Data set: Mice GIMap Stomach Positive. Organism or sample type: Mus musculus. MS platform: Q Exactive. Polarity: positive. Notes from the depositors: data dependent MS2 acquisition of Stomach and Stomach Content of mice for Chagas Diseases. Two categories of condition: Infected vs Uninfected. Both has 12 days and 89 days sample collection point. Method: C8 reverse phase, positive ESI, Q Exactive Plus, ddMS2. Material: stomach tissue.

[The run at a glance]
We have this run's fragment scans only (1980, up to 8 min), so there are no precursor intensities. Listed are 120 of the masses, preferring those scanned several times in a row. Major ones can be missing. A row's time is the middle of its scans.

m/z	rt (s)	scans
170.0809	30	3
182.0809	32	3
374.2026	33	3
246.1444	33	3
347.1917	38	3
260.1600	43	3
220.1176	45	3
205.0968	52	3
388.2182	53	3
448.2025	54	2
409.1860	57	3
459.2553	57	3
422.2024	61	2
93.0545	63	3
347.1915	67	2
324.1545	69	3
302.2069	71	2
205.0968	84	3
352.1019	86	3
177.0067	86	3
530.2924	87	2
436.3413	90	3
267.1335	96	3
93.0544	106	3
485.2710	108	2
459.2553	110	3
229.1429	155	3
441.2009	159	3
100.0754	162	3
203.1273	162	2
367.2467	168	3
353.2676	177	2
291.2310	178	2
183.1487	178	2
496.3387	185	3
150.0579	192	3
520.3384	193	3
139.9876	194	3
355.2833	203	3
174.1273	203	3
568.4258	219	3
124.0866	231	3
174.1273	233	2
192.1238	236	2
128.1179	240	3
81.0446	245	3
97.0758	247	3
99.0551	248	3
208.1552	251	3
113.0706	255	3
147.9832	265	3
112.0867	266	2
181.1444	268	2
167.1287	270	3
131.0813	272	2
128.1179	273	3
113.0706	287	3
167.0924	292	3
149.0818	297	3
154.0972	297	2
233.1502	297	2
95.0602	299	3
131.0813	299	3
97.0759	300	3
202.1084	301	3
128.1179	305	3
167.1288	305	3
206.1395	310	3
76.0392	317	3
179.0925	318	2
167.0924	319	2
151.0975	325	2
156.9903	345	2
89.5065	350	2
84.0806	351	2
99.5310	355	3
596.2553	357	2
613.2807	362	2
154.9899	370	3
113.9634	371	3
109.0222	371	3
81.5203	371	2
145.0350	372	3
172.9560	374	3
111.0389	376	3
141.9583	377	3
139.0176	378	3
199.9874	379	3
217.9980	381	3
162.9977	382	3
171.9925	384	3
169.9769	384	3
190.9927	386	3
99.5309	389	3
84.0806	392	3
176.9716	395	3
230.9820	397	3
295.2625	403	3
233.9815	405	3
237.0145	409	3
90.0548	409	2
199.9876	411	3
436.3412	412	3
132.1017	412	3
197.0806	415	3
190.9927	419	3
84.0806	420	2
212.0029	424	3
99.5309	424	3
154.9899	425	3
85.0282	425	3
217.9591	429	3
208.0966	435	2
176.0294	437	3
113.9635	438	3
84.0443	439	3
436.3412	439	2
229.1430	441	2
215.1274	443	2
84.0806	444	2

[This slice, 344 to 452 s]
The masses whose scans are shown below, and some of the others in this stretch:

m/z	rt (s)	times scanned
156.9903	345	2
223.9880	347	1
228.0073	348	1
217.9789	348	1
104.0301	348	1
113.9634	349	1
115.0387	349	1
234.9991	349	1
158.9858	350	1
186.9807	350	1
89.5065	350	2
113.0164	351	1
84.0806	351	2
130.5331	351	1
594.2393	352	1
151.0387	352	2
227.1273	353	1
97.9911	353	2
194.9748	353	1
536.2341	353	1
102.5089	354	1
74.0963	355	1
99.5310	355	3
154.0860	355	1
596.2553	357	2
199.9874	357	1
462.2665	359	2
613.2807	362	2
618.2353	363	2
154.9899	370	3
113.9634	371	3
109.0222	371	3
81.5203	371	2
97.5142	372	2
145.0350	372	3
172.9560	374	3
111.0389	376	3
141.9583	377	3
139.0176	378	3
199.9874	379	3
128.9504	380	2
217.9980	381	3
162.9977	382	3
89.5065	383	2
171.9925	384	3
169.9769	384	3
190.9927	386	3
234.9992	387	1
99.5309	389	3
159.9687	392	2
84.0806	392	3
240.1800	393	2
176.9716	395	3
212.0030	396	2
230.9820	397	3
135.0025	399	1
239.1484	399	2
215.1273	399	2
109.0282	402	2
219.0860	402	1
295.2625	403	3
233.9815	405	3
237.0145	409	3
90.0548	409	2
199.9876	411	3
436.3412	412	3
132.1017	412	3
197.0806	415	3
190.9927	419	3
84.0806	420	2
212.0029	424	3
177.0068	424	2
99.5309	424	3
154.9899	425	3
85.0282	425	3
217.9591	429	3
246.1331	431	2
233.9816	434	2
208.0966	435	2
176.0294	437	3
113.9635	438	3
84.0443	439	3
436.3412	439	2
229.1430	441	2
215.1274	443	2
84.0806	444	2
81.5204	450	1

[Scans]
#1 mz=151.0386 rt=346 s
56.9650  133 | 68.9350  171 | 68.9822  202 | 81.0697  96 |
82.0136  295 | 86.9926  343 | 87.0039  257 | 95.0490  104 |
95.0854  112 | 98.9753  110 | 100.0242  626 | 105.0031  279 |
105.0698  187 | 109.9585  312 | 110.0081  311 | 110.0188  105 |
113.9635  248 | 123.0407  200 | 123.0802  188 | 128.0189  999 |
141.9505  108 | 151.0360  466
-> Tentative composition C8H7O3+. Possibly formed in the source. Some main peaks are unassigned, so the spectrum may be mixed.

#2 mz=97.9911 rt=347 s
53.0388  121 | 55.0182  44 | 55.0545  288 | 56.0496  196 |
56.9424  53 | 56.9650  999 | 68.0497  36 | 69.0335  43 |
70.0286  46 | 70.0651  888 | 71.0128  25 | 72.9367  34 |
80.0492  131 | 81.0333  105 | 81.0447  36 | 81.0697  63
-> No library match. No confident formula.

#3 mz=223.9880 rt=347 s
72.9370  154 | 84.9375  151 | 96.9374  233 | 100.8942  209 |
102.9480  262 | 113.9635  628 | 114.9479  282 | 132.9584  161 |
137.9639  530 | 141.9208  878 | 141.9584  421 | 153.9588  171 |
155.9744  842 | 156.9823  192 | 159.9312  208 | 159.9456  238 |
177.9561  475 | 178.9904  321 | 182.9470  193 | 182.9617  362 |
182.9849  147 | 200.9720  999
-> Likely inorganic or metal-containing ion. Estimated probability 0.80.

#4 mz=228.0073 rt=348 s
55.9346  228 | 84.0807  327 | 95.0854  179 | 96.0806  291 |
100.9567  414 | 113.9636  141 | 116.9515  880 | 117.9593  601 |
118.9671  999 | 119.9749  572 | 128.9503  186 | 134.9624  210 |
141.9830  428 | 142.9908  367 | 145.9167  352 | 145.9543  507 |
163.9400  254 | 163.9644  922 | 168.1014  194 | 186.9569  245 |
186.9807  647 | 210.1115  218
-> Likely inorganic or metal-containing ion. Estimated probability 0.80.

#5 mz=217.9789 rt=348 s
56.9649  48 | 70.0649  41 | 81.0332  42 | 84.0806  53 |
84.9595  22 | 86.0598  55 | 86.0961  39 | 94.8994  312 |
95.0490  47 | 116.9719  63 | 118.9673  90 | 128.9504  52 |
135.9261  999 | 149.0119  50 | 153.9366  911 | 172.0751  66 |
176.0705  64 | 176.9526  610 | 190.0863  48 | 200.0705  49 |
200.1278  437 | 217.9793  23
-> Likely inorganic or metal-containing ion. This scan alone may not settle the call. Estimated probability 0.78.

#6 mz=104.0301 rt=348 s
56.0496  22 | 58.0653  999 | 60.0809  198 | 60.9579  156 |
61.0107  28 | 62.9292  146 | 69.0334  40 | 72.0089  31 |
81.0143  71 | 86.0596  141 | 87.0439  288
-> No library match. No confident formula.

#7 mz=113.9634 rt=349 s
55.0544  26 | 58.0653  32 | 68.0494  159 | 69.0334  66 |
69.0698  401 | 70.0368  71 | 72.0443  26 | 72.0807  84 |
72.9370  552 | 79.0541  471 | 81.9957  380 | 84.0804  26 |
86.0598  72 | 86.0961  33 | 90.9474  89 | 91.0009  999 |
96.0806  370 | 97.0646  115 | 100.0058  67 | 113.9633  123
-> Probably not a sample metabolite as such: iron adduct ion, FeC2H4NO+. This scan alone may not settle the call. Estimated probability 0.93.

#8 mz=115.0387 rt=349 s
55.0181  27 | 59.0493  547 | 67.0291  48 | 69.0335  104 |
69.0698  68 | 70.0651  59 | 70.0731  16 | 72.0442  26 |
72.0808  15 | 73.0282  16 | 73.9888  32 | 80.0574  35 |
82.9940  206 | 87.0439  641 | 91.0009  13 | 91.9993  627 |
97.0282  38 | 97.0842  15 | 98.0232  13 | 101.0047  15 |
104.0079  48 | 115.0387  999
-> Ion C5H7O3+, likely [M+H]+ of C5H6O3; structure open. Estimated probability 0.73.
Ranked candidates for C5H6O3 [M+H]+:
  3,3-dimethyloxetane-2,4-dione, CC1(C)C(=O)OC1=O: 7%
  Methylsuccinic anhydride, CC1CC(=O)OC1=O: 4%
  something else: 89%
Assigned peaks:
  55.0181 C3H3O+ loss of C2H4O2
  59.0493 C3H7O+ loss of C2O2
  69.0335 C4H5O+ loss of CH2O2
  87.0439 C4H7O2+ loss of CO
  97.0282 C5H5O2+ loss of H2O
  115.0387 C5H7O3+ precursor

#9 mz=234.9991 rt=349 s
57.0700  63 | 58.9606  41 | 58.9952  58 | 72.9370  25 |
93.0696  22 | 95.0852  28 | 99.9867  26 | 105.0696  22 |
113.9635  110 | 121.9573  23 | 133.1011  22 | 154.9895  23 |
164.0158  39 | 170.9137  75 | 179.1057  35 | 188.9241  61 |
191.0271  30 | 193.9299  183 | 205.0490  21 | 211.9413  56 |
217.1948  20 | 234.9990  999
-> Ion C10H7N2OS2+, likely [M+H]+ of C10H6N2OS2; structure open.

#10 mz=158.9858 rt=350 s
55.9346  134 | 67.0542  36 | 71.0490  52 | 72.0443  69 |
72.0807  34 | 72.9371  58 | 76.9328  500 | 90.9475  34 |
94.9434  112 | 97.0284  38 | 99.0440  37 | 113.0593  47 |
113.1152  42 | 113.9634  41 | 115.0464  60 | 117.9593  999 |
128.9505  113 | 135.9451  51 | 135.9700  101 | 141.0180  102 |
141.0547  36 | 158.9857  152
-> Probably not a sample metabolite as such: chromium adduct ion, CrC3H6N3Na+. Estimated probability 0.72.

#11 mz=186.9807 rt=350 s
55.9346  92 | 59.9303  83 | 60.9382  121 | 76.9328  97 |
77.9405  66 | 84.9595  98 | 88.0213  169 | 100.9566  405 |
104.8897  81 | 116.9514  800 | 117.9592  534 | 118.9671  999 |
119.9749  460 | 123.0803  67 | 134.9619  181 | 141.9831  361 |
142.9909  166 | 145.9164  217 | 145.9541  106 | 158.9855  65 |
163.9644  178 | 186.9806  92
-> Likely inorganic or metal-containing ion. Estimated probability 0.80.

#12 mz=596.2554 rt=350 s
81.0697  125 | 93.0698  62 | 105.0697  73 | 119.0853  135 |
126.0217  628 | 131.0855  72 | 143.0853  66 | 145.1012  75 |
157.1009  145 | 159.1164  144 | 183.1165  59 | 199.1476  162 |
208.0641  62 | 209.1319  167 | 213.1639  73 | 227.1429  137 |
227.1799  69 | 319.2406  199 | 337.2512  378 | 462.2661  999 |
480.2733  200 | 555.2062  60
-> Tentative composition C26H46NO10S2+. Estimated probability 0.90. Likely class: Steroids and steroid derivatives.
Assigned peaks:
  81.0697 C6H9+
  93.0698 C7H9+
  105.0697 C8H9+
  119.0853 C9H11+
  126.0217 C2H8NO3S+
  131.0855 C10H11+
  143.0853 C11H11+
  145.1012 C11H13+
  157.1009 C12H13+
  159.1164 C12H15+
  183.1165 C14H15+
  199.1476 C15H19+
  208.0641 C7H14NO4S+
  209.1319 C16H17+
  213.1639 C16H21+
  227.1429 C16H19O+
  227.1799 C17H23+
  319.2406 C24H31+
  337.2512 C24H33O+

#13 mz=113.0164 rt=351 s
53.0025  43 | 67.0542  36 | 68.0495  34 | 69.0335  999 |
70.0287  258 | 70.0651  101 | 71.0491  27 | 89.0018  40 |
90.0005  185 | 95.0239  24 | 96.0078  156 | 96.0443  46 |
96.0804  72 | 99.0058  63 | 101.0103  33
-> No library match. No confident formula.

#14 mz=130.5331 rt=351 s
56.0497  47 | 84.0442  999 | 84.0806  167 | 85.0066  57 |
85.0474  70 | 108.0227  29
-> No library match. No confident formula.

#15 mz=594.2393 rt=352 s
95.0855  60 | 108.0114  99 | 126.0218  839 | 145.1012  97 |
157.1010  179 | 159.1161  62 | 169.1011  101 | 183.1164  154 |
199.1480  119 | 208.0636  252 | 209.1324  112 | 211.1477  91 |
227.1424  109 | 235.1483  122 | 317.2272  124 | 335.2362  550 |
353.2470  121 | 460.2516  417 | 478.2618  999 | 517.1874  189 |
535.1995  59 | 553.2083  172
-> Ion C26H44NO10S2+, likely [M+H]+ of C26H43NO10S2; structure open. Estimated probability 0.79. Likely class: Steroids and steroid derivatives.
Ranked candidates for C26H43NO10S2 [M+H]+:
  CC(CCC(=O)NCCS(=O)(=O)O)C1CCC2C3C(=O)CC4CC(OS(=O)(=O)O)CCC4(C)C3CC(O)C12C (in silico): 14%
  something else: 86%
Assigned peaks:
  95.0855 C7H11+
  108.0114 C2H6NO2S+
  126.0218 C2H8NO3S+
  145.1012 C11H13+
  157.1010 C12H13+
  159.1161 C12H15+
  169.1011 C13H13+
  183.1164 C14H15+
  199.1480 C15H19+
  208.0636 C7H14NO4S+
  209.1324 C16H17+
  211.1477 C16H19+
  227.1424 C16H19O+
  235.1483 C18H19+
  335.2362 C24H31O+
  353.2470 C24H33O2+

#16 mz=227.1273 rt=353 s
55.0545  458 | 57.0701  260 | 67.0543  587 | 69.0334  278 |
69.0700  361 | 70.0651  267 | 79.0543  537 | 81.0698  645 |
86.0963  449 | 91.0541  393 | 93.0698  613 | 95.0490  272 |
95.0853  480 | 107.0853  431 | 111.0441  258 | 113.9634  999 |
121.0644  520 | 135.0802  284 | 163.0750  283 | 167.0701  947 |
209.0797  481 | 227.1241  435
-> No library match. No confident formula. Neutral losses: C5H8O4 to 95.0853, C6H10O4 to 81.0698. Low-mass fragments fit 167.0701 C9H11O3+, 135.0802 C9H11O+, 121.0644 C8H9O+, 111.0441 C6H7O2+, 107.0853 C8H11+, 95.0853 C7H11+, 95.0490 C6H7O+, 93.0698 C7H9+, 91.0541 C7H7+, 86.0963 C5H12N+, 81.0698 C6H9+, 79.0543 C6H7+, 70.0651 C4H8N+, 69.0700 C5H9+, 69.0334 C4H5O+, 67.0543 C5H7+, 57.0701 C4H9+, 55.0545 C4H7+.

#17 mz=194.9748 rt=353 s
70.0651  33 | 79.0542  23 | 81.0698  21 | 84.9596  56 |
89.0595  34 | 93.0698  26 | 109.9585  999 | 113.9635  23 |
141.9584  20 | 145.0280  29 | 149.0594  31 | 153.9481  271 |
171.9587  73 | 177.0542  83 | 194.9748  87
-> Likely inorganic or metal-containing ion. This scan alone may not settle the call. Estimated probability 0.78.

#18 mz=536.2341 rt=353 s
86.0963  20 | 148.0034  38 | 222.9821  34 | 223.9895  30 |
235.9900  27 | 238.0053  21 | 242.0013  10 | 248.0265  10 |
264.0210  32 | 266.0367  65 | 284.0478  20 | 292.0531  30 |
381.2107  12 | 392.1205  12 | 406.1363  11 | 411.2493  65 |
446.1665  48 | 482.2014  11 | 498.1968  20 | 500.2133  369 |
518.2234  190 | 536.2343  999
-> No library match. No confident formula. Neutral losses: H2O to 518.2234, 2 H2O to 500.2133. Low-mass fragments fit 86.0963 C5H12N+.

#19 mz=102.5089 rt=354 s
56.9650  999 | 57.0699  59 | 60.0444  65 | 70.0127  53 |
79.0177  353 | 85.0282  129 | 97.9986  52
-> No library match. No confident formula.

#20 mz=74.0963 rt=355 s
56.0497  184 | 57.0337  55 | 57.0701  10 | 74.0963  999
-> Tentative composition C4H12N+.

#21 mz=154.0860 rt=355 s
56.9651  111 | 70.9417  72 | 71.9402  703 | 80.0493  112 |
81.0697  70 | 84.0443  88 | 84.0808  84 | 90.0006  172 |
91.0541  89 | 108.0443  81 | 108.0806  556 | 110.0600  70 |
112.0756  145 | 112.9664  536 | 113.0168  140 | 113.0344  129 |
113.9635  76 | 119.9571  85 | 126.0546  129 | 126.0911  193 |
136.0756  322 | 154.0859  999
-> The ion is C8H12NO2+.

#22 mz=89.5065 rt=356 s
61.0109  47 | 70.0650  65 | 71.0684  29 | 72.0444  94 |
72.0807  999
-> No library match. No confident formula.

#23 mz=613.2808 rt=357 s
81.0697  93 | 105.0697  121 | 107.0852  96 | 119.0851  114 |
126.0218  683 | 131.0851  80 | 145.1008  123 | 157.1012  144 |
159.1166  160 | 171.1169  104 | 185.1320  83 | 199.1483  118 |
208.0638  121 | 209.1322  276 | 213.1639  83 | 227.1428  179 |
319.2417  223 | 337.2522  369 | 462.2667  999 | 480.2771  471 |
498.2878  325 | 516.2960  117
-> The ion is C26H49N2O10S2+. Estimated probability 0.97. Likely class: Steroids and steroid derivatives.
Assigned peaks:
  81.0697 C6H9+
  105.0697 C8H9+
  107.0852 C8H11+
  119.0851 C9H11+
  126.0218 C2H8NO3S+
  131.0851 C10H11+
  145.1008 C11H13+
  157.1012 C12H13+
  159.1166 C12H15+
  171.1169 C13H15+
  185.1320 C14H17+
  199.1483 C15H19+
  208.0638 C7H14NO4S+
  213.1639 C16H21+
  227.1428 C16H19O+

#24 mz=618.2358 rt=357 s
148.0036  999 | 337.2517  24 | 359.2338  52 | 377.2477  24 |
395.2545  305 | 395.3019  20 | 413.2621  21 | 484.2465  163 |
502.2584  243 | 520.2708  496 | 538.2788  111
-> [M+Na]+ of C26H45NO10S2; a weak lead is 3-Sulfocholyltaurine, CC(CCC(=O)NCCS(=O)(=O)O)C1CCC2C3C(O)CC4CC(OS(=O)(=O)O)CCC4(C)C3CC(O)C12C or something close to it. Estimated probability 0.52. Likely class: Steroids and steroid derivatives.
Ranked candidates for C26H45NO10S2 [M+Na]+:
  3-Sulfocholyltaurine, CC(CCC(=O)NCCS(=O)(=O)O)C1CCC2C3C(O)CC4CC(OS(=O)(=O)O)CCC4(C)C3CC(O)C12C: 14%
  CC(CCC(=O)NCCS(=O)(=O)O)C1CCC2C3C(OS(=O)(=O)O)CC4CC(O)CCC4(C)C3CC(O)C12C: 9%
  CC(CCC(=O)NCCS(=O)(=O)O)C1CCC2C3C(OS(=O)(=O)O)C(O)C4CC(O)CCC4(C)C3CCC12C: 7%
  something else: 70%
Assigned peaks:
  502.2584 C25H42O8S+•
  520.2708 C26H43NNaO6S+ loss of H2O4S
  538.2788 C26H45NNaO7S+ loss of SO3

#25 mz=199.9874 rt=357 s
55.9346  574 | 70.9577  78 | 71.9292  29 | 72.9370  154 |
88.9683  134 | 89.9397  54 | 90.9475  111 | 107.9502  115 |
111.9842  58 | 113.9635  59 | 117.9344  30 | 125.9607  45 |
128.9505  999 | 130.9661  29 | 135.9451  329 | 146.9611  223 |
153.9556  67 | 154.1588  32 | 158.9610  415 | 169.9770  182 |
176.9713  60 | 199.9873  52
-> Likely inorganic or metal-containing ion. Estimated probability 0.80.

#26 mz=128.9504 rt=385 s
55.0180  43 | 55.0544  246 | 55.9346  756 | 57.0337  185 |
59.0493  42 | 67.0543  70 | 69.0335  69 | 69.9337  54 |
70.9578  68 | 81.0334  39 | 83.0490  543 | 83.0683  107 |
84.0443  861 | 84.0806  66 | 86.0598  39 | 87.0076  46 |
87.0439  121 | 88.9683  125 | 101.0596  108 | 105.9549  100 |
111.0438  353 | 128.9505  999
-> Tentative composition C2H3Cl2O2+. This scan alone may not settle the call.

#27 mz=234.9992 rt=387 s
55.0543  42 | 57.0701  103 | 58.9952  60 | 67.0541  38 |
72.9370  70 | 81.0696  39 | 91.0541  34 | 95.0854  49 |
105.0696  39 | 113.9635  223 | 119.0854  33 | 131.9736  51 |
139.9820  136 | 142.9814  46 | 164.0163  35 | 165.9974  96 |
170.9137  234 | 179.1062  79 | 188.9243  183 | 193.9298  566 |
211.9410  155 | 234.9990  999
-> Tentative composition C10H7N2OS2+. This scan alone may not settle the call. Some main peaks are unassigned, so the spectrum may be mixed.

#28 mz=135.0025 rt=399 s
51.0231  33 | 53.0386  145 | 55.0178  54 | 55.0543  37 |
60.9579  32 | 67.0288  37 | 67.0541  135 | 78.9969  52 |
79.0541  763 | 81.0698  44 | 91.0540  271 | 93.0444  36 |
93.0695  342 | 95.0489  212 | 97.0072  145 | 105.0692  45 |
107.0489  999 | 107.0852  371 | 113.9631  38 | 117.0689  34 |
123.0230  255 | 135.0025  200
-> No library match. No confident formula.

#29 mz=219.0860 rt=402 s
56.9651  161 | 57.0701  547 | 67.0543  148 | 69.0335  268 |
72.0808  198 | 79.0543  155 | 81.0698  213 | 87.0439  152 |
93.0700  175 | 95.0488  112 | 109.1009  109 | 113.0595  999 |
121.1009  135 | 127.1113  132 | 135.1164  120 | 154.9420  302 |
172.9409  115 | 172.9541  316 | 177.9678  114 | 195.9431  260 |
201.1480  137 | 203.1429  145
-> Tentative composition C9H15O6+. Estimated probability 0.69.
Assigned peaks:
  57.0701 C4H9+ loss of C5H6O6
  67.0543 C5H7+ loss of C4H8O6
  69.0335 C4H5O+ loss of C5H10O5
  79.0543 C6H7+ loss of C3H8O6
  81.0698 C6H9+ loss of C3H6O6
  87.0439 C4H7O2+ loss of C5H8O4
  93.0700 C7H9+ loss of C2H6O6
  95.0488 C6H7O+ loss of C3H8O5
  113.0595 C6H9O2+ loss of C3H6O4

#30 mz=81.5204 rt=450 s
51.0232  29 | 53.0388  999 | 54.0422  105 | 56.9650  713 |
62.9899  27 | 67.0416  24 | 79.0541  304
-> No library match. No confident formula.

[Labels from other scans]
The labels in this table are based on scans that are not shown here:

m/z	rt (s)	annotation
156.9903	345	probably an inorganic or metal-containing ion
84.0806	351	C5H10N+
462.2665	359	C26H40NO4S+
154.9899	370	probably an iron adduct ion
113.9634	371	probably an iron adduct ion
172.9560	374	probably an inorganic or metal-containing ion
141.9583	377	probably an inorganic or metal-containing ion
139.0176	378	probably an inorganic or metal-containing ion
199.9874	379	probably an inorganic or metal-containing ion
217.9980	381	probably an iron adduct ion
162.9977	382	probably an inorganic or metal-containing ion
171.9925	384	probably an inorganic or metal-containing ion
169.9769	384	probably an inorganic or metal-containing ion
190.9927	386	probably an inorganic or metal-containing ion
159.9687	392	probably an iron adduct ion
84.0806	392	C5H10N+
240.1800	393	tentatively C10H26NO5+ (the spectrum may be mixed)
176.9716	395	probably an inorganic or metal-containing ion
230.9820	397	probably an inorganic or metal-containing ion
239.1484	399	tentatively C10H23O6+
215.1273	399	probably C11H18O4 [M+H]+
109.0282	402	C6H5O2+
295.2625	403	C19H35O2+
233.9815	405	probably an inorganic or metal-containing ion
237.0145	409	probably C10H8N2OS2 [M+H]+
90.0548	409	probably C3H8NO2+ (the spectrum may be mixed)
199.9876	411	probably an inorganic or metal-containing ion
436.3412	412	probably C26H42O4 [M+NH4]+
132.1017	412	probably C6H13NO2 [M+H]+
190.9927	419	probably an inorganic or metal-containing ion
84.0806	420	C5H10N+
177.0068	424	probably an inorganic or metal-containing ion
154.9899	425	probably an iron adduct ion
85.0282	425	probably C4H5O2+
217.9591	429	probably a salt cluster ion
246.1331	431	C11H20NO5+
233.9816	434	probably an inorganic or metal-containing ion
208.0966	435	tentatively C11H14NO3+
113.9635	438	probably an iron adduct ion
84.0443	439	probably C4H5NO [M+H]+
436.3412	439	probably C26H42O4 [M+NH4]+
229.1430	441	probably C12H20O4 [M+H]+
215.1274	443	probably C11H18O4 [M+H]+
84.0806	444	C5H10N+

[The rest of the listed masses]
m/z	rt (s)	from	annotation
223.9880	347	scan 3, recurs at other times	probably an inorganic or metal-containing ion (perhaps background, or a peak's tail)
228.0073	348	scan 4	probably an inorganic or metal-containing ion
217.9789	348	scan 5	probably an inorganic or metal-containing ion
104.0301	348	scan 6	unknown
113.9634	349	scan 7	probably an iron adduct ion
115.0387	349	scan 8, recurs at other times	probably C5H6O3 [M+H]+ (perhaps background, or a peak's tail)
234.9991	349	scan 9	probably C10H6N2OS2 [M+H]+
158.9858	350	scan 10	probably a chromium adduct ion
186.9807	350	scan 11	probably an inorganic or metal-containing ion
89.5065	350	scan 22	unknown
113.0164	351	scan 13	unknown
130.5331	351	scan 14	unknown
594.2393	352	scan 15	probably C26H43NO10S2 [M+H]+
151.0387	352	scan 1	tentatively C8H7O3+ (the spectrum may be mixed)
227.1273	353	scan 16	unknown
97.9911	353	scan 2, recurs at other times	unknown (perhaps background, or a peak's tail)
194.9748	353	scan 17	probably an inorganic or metal-containing ion
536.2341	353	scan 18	unknown
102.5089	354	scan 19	unknown
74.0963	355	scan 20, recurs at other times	tentatively C4H12N+ (perhaps background, or a peak's tail)
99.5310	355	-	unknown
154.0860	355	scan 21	probably C8H12NO2+
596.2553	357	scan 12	tentatively C26H46NO10S2+
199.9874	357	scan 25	probably an inorganic or metal-containing ion
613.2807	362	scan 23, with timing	probably [M+NH4]+ of the molecule that gives 618.2353 (tentatively 3-Sulfocholyltaurine or an isomer)
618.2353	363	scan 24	tentatively 3-Sulfocholyltaurine or an isomer, C26H45NO10S2 [M+Na]+
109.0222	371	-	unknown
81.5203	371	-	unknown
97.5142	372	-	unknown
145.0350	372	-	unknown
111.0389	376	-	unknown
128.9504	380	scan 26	tentatively C2H3Cl2O2+
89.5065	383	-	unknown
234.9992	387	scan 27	tentatively C10H7N2OS2+ (the spectrum may be mixed)
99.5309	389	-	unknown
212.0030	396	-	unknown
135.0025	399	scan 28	unknown
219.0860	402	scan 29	tentatively C9H15O6+
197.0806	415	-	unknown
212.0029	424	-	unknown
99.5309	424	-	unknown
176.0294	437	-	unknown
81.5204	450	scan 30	unknown

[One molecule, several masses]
- At 363 s, 2 masses probably come from one molecule, tentatively 3-Sulfocholyltaurine or an isomer (C26H45NO10S2): 618.2353 [M+Na]+ and 613.2807 [M+NH4]+.